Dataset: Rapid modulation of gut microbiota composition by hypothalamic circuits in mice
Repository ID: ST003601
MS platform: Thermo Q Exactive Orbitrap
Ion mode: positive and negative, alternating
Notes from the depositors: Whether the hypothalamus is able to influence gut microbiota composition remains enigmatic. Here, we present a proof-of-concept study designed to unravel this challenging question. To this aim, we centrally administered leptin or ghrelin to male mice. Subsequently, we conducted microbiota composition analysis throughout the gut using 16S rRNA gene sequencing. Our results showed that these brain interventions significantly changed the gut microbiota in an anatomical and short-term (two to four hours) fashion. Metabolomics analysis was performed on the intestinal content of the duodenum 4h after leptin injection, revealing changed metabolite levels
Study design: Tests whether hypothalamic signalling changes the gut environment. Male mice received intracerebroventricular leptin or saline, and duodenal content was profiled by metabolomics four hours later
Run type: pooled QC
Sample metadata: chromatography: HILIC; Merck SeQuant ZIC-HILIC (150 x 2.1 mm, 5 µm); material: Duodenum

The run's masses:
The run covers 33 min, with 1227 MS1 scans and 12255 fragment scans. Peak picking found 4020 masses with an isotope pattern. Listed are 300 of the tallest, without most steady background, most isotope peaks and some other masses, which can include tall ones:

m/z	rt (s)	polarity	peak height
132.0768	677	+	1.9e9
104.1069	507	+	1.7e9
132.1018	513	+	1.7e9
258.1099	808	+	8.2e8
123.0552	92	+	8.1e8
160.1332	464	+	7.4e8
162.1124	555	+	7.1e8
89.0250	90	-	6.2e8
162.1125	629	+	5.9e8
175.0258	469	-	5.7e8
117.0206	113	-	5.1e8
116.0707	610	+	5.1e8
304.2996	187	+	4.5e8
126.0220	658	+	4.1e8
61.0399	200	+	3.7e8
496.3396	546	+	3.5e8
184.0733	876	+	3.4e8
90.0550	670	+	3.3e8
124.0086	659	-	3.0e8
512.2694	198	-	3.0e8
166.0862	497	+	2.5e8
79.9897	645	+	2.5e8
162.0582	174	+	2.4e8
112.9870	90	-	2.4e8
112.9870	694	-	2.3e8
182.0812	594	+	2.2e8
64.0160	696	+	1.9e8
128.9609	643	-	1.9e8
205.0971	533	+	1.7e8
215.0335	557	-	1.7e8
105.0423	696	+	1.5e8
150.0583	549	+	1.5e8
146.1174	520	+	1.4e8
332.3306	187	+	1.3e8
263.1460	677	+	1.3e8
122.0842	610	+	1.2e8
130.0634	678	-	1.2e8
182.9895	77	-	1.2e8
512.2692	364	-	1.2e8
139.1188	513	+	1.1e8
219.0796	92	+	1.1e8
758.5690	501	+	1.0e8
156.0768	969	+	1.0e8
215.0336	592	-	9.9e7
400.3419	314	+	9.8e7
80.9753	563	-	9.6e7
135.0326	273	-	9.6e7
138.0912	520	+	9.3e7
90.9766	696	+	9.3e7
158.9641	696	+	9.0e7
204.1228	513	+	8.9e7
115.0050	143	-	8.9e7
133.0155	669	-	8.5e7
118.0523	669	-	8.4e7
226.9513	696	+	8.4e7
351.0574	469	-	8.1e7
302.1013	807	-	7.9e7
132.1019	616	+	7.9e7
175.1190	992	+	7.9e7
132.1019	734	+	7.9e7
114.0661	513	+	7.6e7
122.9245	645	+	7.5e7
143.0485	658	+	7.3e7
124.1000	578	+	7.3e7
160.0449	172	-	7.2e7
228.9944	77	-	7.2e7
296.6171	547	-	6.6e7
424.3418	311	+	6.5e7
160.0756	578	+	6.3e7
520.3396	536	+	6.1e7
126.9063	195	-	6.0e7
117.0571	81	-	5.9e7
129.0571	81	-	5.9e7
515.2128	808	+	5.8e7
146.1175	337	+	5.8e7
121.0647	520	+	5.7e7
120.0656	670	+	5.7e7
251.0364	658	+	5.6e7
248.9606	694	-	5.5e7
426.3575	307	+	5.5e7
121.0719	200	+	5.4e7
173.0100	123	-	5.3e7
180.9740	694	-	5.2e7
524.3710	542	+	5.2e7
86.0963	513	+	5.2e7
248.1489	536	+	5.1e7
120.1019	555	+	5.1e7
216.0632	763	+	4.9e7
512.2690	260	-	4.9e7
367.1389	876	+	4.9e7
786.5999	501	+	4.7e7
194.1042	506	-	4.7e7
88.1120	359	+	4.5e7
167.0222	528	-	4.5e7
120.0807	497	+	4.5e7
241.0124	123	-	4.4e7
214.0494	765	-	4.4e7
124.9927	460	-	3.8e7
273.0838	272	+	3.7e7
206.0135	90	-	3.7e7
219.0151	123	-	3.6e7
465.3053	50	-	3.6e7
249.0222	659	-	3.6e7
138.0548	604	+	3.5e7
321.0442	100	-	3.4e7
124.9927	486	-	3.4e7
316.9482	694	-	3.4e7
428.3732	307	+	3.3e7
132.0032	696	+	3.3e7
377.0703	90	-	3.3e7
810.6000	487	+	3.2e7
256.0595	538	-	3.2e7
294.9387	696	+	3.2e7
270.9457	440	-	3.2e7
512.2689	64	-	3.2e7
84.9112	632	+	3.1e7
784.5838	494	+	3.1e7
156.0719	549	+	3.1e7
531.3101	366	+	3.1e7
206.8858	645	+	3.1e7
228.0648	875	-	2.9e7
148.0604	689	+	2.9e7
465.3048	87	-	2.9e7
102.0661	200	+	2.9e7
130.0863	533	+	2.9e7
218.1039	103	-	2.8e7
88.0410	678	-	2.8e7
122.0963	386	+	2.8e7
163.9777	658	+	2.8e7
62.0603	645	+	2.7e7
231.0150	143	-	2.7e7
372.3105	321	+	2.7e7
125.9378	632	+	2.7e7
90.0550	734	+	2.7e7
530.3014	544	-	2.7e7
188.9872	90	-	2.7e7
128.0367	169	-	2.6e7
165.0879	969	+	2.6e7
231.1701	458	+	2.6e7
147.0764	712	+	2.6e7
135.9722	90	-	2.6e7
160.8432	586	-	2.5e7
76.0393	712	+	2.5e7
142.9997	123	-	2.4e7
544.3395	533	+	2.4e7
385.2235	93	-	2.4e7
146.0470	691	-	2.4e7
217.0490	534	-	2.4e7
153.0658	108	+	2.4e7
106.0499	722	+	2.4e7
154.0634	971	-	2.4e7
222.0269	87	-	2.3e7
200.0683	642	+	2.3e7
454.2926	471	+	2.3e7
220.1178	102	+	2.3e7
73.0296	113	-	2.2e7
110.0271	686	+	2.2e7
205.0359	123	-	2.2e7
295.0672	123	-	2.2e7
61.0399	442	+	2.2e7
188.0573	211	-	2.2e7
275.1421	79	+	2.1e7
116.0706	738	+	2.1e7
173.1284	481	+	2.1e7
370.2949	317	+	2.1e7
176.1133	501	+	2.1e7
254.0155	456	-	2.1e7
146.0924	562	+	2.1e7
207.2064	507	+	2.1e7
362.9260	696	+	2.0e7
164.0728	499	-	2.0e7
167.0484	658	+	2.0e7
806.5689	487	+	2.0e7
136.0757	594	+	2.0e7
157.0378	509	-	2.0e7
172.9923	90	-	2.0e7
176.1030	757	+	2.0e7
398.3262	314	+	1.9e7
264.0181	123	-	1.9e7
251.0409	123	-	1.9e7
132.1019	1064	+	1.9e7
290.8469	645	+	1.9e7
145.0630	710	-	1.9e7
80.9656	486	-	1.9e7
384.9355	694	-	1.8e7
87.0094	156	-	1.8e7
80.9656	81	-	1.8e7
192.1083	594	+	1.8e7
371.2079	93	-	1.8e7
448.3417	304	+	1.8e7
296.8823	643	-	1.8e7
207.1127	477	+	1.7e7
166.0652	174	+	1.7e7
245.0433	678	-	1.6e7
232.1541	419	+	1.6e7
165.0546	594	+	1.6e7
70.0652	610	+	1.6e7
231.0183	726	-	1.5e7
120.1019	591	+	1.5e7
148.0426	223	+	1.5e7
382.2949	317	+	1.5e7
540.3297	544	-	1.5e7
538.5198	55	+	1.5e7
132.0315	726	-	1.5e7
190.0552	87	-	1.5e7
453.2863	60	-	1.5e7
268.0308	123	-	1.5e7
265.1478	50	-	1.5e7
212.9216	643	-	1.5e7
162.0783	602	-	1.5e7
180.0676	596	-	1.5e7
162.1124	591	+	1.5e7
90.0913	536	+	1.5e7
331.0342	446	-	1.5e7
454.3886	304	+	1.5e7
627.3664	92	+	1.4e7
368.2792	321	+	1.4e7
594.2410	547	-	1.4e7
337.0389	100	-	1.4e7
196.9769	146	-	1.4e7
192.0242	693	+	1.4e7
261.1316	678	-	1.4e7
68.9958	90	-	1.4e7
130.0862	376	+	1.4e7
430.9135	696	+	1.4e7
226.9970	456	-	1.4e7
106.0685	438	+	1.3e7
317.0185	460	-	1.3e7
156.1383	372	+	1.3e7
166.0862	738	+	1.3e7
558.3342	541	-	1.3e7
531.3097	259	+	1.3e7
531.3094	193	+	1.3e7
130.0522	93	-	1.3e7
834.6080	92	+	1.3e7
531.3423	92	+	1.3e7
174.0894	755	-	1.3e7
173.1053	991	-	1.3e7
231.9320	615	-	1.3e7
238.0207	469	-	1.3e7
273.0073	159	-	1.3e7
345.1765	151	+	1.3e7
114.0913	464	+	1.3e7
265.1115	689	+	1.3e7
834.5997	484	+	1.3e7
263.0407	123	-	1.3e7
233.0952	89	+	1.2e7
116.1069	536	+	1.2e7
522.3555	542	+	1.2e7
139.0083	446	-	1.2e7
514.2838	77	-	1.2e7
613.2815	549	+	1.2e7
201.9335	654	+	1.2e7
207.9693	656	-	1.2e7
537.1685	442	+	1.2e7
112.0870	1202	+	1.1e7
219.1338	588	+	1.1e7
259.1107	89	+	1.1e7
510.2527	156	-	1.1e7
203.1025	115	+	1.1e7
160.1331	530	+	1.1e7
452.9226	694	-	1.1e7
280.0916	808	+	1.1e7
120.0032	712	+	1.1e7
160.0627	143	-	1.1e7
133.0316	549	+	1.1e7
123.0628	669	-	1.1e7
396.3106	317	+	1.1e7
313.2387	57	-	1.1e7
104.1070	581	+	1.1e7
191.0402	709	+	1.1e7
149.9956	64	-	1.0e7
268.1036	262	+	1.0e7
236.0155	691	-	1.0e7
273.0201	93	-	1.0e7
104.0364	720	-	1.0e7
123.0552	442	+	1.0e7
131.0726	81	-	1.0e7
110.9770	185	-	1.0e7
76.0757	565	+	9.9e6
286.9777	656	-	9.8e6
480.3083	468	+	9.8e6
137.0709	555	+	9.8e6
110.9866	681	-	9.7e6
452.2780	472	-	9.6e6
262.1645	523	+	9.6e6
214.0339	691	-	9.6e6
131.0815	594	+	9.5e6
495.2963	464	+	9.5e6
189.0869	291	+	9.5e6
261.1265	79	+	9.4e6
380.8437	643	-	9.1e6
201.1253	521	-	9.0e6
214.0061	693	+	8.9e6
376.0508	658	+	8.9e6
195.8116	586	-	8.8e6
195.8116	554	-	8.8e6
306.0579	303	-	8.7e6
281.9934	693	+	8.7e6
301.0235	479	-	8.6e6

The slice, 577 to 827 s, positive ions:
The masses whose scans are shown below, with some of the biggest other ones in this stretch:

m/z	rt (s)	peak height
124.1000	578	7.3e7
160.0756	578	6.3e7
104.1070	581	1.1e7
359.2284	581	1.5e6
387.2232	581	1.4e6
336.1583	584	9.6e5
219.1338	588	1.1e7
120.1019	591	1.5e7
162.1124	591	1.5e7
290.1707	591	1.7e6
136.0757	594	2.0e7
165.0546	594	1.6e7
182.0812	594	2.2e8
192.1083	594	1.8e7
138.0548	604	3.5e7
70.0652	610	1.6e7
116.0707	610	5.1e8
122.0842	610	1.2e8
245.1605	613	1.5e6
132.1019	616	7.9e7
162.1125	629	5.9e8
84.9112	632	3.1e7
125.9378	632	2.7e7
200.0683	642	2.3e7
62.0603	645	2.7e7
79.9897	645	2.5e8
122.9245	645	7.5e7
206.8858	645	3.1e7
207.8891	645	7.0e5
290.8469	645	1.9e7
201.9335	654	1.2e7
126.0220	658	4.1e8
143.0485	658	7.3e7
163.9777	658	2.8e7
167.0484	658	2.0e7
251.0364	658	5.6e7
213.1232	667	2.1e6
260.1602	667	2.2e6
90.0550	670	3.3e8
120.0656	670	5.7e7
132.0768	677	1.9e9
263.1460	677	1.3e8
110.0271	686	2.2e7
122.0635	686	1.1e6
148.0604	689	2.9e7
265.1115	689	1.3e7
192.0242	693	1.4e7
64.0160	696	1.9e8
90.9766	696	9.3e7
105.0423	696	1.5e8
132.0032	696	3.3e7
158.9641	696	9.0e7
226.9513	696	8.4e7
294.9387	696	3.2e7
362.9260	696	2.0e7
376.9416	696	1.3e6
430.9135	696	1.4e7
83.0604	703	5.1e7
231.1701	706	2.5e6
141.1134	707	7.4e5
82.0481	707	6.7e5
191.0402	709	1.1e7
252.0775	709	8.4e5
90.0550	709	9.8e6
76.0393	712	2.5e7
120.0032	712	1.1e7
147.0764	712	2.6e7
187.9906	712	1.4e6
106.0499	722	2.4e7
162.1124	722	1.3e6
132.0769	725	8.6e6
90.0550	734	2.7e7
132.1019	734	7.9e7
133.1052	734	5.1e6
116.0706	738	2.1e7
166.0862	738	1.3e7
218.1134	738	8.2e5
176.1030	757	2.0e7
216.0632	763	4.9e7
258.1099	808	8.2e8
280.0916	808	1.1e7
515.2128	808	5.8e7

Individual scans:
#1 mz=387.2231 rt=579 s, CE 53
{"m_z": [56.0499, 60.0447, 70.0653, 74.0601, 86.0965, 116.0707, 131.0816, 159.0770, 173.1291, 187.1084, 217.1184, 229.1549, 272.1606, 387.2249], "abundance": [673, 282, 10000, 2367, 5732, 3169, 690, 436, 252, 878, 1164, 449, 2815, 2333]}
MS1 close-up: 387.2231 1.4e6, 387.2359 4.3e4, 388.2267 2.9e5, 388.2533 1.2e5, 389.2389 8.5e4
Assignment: Ion C17H31N4O6+, likely [M+H]+ of C17H30N4O6; structure open. Confidence 0.98.
Annotated peaks:
- 56.0499: C3H6N+
- 70.0653: C4H8N+
- 74.0601: C3H8NO+
- 86.0965: C5H12N+
- 116.0707: C5H10NO2+
- 131.0816: C5H11N2O2+
- 159.0770: C6H11N2O3+
- 187.1084: C8H15N2O3+
- 217.1184: C9H17N2O4+
- 229.1549: C11H21N2O3+
- 272.1606: C12H22N3O4+
- 387.2249: C17H31N4O6+ precursor

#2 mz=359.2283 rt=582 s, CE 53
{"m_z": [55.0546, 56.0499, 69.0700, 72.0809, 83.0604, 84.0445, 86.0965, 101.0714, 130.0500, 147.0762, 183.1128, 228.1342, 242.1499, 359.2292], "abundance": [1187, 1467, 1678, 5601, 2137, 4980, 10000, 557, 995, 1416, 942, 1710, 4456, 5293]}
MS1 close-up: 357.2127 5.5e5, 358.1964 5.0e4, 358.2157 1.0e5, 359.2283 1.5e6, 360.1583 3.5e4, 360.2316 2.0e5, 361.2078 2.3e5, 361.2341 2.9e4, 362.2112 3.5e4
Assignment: Ion C16H31N4O5+, likely [M+H]+ of C16H30N4O5; structure open. Confidence 0.99.
Annotated peaks:
- 55.0546: C4H7+
- 56.0499: C3H6N+
- 69.0700: C5H9+
- 72.0809: C4H10N+
- 83.0604: C4H7N2+
- 84.0445: C4H6NO+
- 86.0965: C5H12N+
- 101.0714: C4H9N2O+
- 130.0500: C5H8NO3+
- 147.0762: C5H11N2O3+
- 183.1128: C9H15N2O2+
- 228.1342: C10H18N3O3+
- 242.1499: C11H20N3O3+
- 359.2292: C16H31N4O5+ precursor
Possible structures for C16H30N4O5 [M+H]+ (probability):
- Ile-Gln-Val, CCC(C)C(N)C(=O)NC(CCC(N)=O)C(=O)NC(C(=O)O)C(C)C: 0.49
- other: 0.51

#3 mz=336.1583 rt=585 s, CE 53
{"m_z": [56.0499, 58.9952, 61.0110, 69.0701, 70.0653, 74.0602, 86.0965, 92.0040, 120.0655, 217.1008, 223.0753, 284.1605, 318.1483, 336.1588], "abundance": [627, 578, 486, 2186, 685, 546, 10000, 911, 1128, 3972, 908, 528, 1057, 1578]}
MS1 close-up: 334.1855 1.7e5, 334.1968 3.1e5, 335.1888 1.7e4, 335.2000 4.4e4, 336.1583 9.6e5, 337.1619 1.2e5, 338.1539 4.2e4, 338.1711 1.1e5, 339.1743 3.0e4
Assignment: Ion C13H26N3O5S+, likely [M+H]+ of C13H25N3O5S; structure open. Confidence 0.99.
Annotated peaks:
- 56.0499: C3H6N+
- 58.9952: C2H3S+
- 61.0110: C2H5S+
- 69.0701: C5H9+
- 70.0653: C4H8N+
- 74.0602: C3H8NO+
- 86.0965: C5H12N+
- 120.0655: C4H10NO3+
- 217.1008: C9H17N2O2S+
- 223.0753: C7H15N2O4S+
- 284.1605: C13H22N3O4+
- 318.1483: C13H24N3O4S+
- 336.1588: C13H26N3O5S+ precursor
Possible structures for C13H25N3O5S [M+H]+ (probability):
- Ile-Cys-Thr, CCC(C)C(N)C(=O)NC(CS)C(=O)NC(C(=O)O)C(C)O: 0.45
- other: 0.55

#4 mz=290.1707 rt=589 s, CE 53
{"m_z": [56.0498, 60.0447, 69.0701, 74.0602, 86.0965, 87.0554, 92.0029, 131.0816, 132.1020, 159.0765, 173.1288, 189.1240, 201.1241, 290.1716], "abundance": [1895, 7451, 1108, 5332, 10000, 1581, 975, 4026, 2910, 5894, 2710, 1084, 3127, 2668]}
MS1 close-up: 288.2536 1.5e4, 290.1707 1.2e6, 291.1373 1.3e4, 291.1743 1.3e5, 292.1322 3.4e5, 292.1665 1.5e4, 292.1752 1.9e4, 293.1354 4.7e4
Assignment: Ion C12H24N3O5+, likely [M+H]+ of C12H23N3O5; structure open. Confidence 0.96.
Annotated peaks:
- 56.0498: C3H6N+
- 60.0447: C2H6NO+
- 69.0701: C5H9+
- 74.0602: C3H8NO+
- 86.0965: C5H12N+
- 87.0554: C3H7N2O+
- 131.0816: C5H11N2O2+
- 132.1020: C6H14NO2+
- 159.0765: C6H11N2O3+
- 173.1288: C8H17N2O2+
- 189.1240: C8H17N2O3+
- 201.1241: C9H17N2O3+
- 290.1716: C12H24N3O5+ precursor
Possible structures for C12H23N3O5 [M+H]+ (probability):
- Gly-Thr-Leu, CC(C)CC(NC(=O)C(NC(=O)CN)C(C)O)C(=O)O: 0.14
- Gly-Thr-Ile, CCC(C)C(NC(=O)C(NC(=O)CN)C(C)O)C(=O)O: 0.03
- other: 0.83

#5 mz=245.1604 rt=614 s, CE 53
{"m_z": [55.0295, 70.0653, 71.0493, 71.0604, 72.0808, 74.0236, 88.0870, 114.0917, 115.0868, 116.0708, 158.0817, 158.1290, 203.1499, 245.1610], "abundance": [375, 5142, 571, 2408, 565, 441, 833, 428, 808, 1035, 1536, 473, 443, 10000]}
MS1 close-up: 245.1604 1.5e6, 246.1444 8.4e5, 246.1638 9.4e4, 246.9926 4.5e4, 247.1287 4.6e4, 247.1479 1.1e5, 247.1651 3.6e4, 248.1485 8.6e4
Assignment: Ion C10H21N4O3+, likely [M+H]+ of C10H20N4O3; structure open. Confidence 0.97. Likely class: Carboxylic acids and derivatives.
Annotated peaks:
- 55.0295: C2H3N2+
- 70.0653: C4H8N+
- 71.0493: C4H7O+
- 71.0604: C3H7N2+
- 72.0808: C4H10N+
- 74.0236: C2H4NO2+
- 88.0870: C3H10N3+
- 114.0917: C6H12NO+
- 115.0868: C5H11N2O+
- 116.0708: C5H10NO2+
- 158.0817: C7H12NO3+
- 158.1290: C7H16N3O+
- 203.1499: C8H19N4O2+
- 245.1610: C10H21N4O3+ precursor
Possible structures for C10H20N4O3 [M+H]+ (probability):
- CN=C(NC)NCCCC(NC(C)=O)C(=O)O (in silico): 0.22
- other: 0.78

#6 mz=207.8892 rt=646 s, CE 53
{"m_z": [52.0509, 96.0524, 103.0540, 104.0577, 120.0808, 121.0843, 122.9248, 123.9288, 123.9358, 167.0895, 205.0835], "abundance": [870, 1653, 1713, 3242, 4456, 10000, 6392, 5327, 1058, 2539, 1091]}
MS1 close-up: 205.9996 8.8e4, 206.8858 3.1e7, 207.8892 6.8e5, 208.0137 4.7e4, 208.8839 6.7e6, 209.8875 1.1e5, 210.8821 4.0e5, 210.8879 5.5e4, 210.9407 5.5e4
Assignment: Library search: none. No formula scored well.

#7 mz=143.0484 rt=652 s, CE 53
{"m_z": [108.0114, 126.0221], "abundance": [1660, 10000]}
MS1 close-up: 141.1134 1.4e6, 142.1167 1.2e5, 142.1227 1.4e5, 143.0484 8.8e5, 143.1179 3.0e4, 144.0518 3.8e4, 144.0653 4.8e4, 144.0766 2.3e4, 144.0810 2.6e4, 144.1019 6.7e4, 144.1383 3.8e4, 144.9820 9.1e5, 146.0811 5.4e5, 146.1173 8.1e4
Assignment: [M+NH4]+ of C2H7NO3S, probably Taurine, NCCS(=O)(=O)O. Confidence 0.78.
Annotated peaks:
- 108.0114: C2H6NO2S+
- 126.0221: C2H8NO3S+
Possible structures for C2H7NO3S [M+NH4]+ (probability):
- Taurine, NCCS(=O)(=O)O: 0.78
- other: 0.22

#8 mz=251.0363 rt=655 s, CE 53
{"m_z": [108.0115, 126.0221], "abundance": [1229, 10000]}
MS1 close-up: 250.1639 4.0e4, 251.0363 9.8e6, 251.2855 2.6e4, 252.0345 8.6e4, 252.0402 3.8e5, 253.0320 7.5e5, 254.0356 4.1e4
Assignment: Comes out with scan 7, and together they fit one molecule, C2H7NO3S, as [M+NH4]+ there and [2M+H]+ here. That would make the ion C4H15N2O6S2+.
Annotated peaks:
- 108.0115: C2H6NO2S+
- 126.0221: C2H8NO3S+

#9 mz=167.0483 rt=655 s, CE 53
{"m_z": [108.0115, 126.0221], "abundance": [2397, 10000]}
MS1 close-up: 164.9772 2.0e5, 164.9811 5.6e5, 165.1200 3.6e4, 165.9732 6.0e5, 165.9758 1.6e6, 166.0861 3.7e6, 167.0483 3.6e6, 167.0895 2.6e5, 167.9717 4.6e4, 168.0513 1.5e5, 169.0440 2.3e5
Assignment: Composition C4H11N2O3S+; not identified further. Confidence 0.99.
Annotated peaks:
- 108.0115: C2H6NO2S+
- 126.0221: C2H8NO3S+

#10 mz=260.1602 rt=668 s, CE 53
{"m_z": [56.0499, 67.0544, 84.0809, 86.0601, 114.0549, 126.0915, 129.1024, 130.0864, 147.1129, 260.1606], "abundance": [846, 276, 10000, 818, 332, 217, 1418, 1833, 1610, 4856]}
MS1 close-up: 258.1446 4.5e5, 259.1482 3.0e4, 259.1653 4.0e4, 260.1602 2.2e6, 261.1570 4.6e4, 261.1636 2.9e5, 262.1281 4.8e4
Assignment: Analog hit: Alpha-Aspartyl-lysine | NCCCCC(NC(=O)C(N)CC(=O)O)C(=O)O | [M+H]+ | delta -1.9793 | +CH2 -O. Formula C11H21N3O4, [M+H]+. The scaffold is a hypothesis.
Annotated peaks:
- 84.0809: C5H10N+
- 86.0601: C4H8NO+
- 126.0915: C7H12NO+
- 129.1024: C6H13N2O+
- 130.0864: C6H12NO2+
- 147.1129: C6H15N2O2+
- 260.1606: C11H22N3O4+ precursor

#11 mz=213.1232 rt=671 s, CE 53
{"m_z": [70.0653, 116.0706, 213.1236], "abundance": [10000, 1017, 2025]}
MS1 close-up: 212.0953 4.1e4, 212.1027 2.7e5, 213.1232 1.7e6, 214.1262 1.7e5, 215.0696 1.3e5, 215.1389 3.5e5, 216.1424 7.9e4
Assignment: Ion C10H17N2O3+, likely [M+H]+ of C10H16N2O3; structure open. Confidence 0.99. Likely class: Carboxylic acids and derivatives.
Annotated peaks:
- 70.0653: C4H8N+
- 116.0706: C5H10NO2+
- 213.1236: C10H17N2O3+ precursor
Possible structures for C10H16N2O3 [M+H]+ (probability):
- Pro-Pro, O=C(O)C1CCCN1C(=O)C1CCCN1: 0.58
- other: 0.42

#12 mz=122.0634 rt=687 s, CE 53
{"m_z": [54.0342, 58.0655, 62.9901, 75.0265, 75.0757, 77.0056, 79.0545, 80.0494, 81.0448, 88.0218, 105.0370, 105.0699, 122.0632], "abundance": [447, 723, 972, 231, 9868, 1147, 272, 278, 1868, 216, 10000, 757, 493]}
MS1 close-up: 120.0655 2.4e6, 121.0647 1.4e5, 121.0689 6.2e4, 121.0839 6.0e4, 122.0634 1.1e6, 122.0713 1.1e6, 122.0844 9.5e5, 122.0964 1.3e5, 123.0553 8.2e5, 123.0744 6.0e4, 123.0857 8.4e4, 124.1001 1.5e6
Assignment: Best ion formula, uncertain: C4H12NOS+. The spectrum may be mixed.

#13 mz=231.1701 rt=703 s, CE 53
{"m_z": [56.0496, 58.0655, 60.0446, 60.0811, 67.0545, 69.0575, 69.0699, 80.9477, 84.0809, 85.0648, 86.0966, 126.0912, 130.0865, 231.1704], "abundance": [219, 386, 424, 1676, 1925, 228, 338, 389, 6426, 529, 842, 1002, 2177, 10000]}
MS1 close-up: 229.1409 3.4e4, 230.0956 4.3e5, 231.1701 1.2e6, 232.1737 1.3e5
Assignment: [M]+ of C11H23N2O3, probably (5-acetamido-5-carboxypentyl)-trimethylazanium, CC(=O)NC(CCCC[N+](C)(C)C)C(=O)O. Confidence 0.76.
Annotated peaks:
- 58.0655: C3H8N+ dimethyliminium
- 60.0446: C2H6NO+
- 60.0811: C3H10N+ protonated trimethylamine
- 67.0545: C5H7+
- 69.0699: C5H9+
- 84.0809: C5H10N+
- 85.0648: C5H9O+
- 86.0966: C5H12N+
- 126.0912: C7H12NO+
- 130.0865: C6H12NO2+
- 231.1704: C11H23N2O3+ precursor
Possible structures for C11H23N2O3 [M]+ (probability):
- (5-acetamido-5-carboxypentyl)-trimethylazanium, CC(=O)NC(CCCC[N+](C)(C)C)C(=O)O: 0.76
- other: 0.24

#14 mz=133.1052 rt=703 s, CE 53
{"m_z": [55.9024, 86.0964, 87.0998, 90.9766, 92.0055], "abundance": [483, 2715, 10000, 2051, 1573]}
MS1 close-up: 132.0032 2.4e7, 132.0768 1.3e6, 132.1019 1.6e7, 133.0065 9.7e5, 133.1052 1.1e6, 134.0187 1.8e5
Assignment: Composition C6H14NO2+; not identified further. What was isolated is the M+1 isotope of that ion. The spectrum may be mixed.

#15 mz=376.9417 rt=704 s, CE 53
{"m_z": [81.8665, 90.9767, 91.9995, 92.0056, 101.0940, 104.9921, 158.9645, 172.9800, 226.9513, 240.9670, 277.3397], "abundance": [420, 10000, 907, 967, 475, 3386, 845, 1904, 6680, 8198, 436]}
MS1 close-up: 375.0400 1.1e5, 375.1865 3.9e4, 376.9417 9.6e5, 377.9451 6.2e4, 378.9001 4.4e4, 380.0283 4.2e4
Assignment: Likely salt cluster ion: C6H3O6F6Na4+. Confidence 0.94.

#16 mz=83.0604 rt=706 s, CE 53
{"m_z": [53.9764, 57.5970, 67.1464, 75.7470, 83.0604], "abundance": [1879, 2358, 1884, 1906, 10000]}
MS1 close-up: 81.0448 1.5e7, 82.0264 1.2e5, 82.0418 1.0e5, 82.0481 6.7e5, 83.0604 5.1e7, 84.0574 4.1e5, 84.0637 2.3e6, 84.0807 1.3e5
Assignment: Composition C4H7N2+; not identified further. This scan alone may not settle the call.

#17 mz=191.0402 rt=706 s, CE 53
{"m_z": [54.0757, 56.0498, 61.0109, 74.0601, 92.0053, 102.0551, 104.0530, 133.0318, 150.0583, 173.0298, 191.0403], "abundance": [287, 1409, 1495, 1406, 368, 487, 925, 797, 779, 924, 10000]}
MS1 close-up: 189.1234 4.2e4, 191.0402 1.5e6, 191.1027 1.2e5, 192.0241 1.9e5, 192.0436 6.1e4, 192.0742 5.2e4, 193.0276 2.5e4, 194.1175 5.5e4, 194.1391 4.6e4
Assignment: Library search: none. No formula scored well. Precursor loses H2O to 173.0298.

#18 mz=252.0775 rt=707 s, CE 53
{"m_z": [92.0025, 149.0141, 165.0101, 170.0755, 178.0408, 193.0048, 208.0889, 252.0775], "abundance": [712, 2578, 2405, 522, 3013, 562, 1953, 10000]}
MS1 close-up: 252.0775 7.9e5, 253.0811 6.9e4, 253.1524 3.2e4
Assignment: [M+Na]+ of C9H15N3O2S; best candidate, uncertain: Ergothioneine, C[N+](C)(C)C(Cc1cnc([S-])[nH]1)C(=O)O. Confidence 0.51.
Annotated peaks:
- 149.0141: C5H6N2NaS+
- 165.0101: C5H6N2NaOS+
- 170.0755: C7H12N3S+
- 178.0408: C6H9N3NaS+
- 193.0048: C6H6N2NaO2S+
- 208.0889: C8H15N3NaS+
- 252.0775: C9H15N3NaO2S+ precursor
Possible structures for C9H15N3O2S [M+Na]+ (probability):
- Ergothioneine, C[N+](C)(C)C(Cc1cnc([S-])[nH]1)C(=O)O: 0.51
- other: 0.49

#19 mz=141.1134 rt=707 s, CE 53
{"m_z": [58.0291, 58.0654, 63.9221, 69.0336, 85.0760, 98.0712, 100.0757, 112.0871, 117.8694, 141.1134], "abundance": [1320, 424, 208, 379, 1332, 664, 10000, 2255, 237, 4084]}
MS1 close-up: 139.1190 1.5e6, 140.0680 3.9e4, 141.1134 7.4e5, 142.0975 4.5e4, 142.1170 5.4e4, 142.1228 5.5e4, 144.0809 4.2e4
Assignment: Composition C6H13N4+; not identified further.

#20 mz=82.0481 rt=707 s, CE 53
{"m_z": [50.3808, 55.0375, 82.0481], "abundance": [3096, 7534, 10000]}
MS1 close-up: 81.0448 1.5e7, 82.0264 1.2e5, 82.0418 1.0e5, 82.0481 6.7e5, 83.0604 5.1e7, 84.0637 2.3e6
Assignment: Composition C4H5N2+; not identified further. What was isolated is the M+1 isotope of that ion.

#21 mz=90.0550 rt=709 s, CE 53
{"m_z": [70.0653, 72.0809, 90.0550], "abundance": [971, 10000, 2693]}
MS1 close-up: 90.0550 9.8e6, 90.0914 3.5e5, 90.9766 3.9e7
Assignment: Composition C3H8NO2+; not identified further. Possibly formed in the source. Much of the strong signal is not assigned to this ion.

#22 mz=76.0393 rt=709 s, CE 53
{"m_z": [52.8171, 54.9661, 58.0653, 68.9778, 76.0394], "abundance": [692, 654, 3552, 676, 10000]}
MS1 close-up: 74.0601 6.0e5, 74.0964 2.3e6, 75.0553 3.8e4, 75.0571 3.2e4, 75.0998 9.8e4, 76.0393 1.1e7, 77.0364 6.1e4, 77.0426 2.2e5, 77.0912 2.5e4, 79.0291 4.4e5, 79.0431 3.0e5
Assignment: Composition C2H6NO2+; not identified further.

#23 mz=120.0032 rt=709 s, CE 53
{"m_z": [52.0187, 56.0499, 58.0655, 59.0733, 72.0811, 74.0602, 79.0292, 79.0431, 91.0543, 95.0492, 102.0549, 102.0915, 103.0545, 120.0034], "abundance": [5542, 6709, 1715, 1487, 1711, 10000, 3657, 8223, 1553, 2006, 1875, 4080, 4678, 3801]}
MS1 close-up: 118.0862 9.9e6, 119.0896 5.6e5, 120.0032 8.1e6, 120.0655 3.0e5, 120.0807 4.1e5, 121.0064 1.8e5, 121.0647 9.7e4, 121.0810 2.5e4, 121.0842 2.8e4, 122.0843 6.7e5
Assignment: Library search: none. No formula scored well.

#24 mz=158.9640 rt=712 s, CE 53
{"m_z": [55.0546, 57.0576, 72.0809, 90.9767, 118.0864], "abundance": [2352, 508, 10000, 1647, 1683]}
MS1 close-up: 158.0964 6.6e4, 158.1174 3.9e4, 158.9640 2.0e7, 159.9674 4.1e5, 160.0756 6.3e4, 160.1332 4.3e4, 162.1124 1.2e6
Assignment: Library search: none. No formula scored well.

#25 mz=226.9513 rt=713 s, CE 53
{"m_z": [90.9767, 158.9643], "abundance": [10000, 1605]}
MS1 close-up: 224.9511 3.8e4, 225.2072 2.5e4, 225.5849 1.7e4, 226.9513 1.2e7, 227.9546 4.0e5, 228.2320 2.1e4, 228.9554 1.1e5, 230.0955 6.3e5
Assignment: Reads as salt cluster ion. Confidence 0.97.

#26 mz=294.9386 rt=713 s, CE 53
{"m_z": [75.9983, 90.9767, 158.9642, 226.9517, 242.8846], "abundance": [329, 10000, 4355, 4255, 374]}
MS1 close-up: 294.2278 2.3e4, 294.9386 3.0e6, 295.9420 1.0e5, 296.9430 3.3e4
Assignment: Reads as salt cluster ion. Confidence 0.80.

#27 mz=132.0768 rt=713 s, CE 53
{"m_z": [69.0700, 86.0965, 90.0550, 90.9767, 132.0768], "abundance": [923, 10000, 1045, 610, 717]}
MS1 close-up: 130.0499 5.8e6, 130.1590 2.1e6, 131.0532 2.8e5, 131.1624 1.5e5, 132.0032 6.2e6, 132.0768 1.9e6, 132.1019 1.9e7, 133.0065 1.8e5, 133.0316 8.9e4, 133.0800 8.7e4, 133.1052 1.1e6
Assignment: Composition C4H10N3O2+; not identified further. Much of the strong signal is not assigned to this ion. The spectrum may be mixed.

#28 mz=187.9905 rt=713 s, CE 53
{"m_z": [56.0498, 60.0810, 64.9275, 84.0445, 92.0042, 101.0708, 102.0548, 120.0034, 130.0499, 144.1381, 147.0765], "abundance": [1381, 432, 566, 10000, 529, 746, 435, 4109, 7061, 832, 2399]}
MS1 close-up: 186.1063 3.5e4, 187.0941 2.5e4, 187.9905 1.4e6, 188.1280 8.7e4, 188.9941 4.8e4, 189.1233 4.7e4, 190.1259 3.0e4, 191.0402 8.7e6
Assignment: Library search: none. No formula scored well.

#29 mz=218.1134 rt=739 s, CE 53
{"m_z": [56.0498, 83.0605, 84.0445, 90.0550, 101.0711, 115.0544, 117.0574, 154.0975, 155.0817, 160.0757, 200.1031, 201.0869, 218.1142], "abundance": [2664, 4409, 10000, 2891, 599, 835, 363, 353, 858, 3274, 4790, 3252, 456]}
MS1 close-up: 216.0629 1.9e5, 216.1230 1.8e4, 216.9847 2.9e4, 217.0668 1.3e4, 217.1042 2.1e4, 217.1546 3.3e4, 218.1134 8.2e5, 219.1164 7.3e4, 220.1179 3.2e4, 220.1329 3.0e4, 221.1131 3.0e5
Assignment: Ion C8H16N3O4+, likely [M+H]+ of C8H15N3O4; structure open. Confidence 0.99. Likely class: Carboxylic acids and derivatives.
Annotated peaks:
- 56.0498: C3H6N+
- 83.0605: C4H7N2+
- 84.0445: C4H6NO+
- 90.0550: C3H8NO2+
- 101.0711: C4H9N2O+
- 155.0817: C7H11N2O2+
- 200.1031: C8H14N3O3+
- 201.0869: C8H13N2O4+
- 218.1142: C8H16N3O4+ precursor
Possible structures for C8H15N3O4 [M+H]+ (probability):
- H-Gln-Ala-OH, CC(NC(=O)C(N)CCC(N)=O)C(=O)O: 0.43
- other: 0.57

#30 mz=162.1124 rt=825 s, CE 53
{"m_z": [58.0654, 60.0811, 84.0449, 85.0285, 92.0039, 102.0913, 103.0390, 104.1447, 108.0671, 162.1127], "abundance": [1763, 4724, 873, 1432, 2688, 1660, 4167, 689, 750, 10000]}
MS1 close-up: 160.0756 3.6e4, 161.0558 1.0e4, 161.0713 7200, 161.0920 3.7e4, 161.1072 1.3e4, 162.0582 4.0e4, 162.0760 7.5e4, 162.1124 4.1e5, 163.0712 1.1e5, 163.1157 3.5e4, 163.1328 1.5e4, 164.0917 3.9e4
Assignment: Composition C7H16NO3+; not identified further. This scan alone may not settle the call. Confidence 0.98.
Annotated peaks:
- 58.0654: C3H8N+
- 60.0811: C3H10N+
- 84.0449: C4H6NO+
- 85.0285: C4H5O2+
- 102.0913: C5H12NO+
- 103.0390: C4H7O3+
- 162.1127: C7H16NO3+ precursor

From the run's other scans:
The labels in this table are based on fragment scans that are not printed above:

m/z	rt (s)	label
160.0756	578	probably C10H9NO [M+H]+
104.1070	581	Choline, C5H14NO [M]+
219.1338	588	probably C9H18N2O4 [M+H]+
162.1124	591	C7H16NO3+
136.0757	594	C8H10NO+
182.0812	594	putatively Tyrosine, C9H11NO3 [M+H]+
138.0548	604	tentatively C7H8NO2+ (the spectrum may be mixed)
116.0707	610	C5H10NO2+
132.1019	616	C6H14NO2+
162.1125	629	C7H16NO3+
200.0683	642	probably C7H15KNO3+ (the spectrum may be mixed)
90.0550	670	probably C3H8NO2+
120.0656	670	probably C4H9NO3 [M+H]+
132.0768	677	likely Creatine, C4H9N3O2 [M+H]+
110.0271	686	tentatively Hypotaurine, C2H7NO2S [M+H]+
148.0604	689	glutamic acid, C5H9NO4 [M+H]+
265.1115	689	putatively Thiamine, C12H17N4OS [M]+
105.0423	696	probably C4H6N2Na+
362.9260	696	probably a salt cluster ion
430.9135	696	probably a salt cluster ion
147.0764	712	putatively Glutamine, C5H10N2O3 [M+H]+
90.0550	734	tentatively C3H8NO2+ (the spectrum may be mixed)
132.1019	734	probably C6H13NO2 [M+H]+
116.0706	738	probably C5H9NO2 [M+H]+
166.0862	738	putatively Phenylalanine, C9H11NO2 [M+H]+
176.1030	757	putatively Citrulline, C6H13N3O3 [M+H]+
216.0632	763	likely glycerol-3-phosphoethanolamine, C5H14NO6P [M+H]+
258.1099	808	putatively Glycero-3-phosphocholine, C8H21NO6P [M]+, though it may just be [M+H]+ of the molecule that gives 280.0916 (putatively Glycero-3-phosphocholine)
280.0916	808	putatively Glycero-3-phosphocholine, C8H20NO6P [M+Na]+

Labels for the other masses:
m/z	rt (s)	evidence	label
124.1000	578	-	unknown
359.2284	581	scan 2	probably C16H30N4O5 [M+H]+
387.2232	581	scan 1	probably C17H30N4O6 [M+H]+
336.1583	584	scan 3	probably C13H25N3O5S [M+H]+
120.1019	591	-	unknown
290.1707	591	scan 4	probably C12H23N3O5 [M+H]+
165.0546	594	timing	probably [M+H-NH3]+ of the molecule that gives 182.0812 (putatively Tyrosine)
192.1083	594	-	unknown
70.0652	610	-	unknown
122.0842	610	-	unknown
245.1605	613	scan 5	probably C10H20N4O3 [M+H]+
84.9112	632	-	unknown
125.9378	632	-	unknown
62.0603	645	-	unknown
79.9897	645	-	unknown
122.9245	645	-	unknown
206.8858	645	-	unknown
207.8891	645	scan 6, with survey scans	probably an isotope peak of 206.8858
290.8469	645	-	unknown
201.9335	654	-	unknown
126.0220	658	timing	probably [M+H]+ of the molecule that gives 143.0485 (likely Taurine)
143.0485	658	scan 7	likely Taurine, C2H7NO3S [M+NH4]+
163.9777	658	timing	probably [M+K]+ of the molecule that gives 143.0485 (likely Taurine)
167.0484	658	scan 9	C4H11N2O3S+
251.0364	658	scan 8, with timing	probably [2M+H]+ of the molecule that gives 143.0485 (likely Taurine)
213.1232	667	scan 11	probably C10H16N2O3 [M+H]+
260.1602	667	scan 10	probably C11H21N3O4 [M+H]+
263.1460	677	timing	probably [2M+H]+ of the molecule that gives 132.0768 (likely Creatine)
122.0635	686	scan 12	tentatively C4H12NOS+ (the spectrum may be mixed)
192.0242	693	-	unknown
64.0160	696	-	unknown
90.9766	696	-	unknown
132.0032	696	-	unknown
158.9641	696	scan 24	unknown
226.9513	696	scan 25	probably a salt cluster ion
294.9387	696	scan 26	probably a salt cluster ion
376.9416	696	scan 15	probably a salt cluster ion
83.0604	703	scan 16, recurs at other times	probably C4H7N2+ (perhaps background, or a peak's tail)
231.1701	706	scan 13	likely (5-acetamido-5-carboxypentyl)-trimethylazanium, C11H23N2O3 [M]+
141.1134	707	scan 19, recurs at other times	probably C6H13N4+ (perhaps background, or a peak's tail)
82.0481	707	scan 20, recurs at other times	perhaps an isotope peak of C4H5N2+ (perhaps background, or a peak's tail)
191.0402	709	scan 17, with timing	probably [M+2Na-H]+ of the molecule that gives 147.0764 (putatively Glutamine)
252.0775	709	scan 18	tentatively Ergothioneine, C9H15N3O2S [M+Na]+
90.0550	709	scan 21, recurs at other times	probably C3H8NO2+ (the spectrum may be mixed) (perhaps background, or a peak's tail)
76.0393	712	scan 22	probably C2H6NO2+
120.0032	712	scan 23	unknown
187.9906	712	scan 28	unknown
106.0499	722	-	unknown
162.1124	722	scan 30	probably C7H16NO3+
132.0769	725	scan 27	probably C4H10N3O2+ (the spectrum may be mixed)
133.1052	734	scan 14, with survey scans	probably an isotope peak of 132.1019
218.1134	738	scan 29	probably C8H15N3O4 [M+H]+
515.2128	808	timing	probably [2M+H]+ of the molecule that gives 280.0916 (putatively Glycero-3-phosphocholine)

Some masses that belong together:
- At 594 s, 2 masses probably come from one molecule, putatively Tyrosine (C9H11NO3): 182.0812 [M+H]+ and 165.0546 [M+H-NH3]+.
- At 658 s, 4 masses probably come from one molecule, likely Taurine (C2H7NO3S): 143.0485 [M+NH4]+, 126.0220 [M+H]+, 163.9777 [M+K]+ and 251.0364 [2M+H]+.
- At 677 s, 2 masses probably come from one molecule, likely Creatine (C4H9N3O2): 132.0768 [M+H]+ and 263.1460 [2M+H]+.
- At 712 s, 2 masses probably come from one molecule, putatively Glutamine (C5H10N2O3): 147.0764 [M+H]+ and 191.0402 [M+2Na-H]+.
- At 808 s, 2 masses probably come from one molecule, putatively Glycero-3-phosphocholine (C8H20NO6P): 280.0916 [M+Na]+ and 515.2128 [2M+H]+.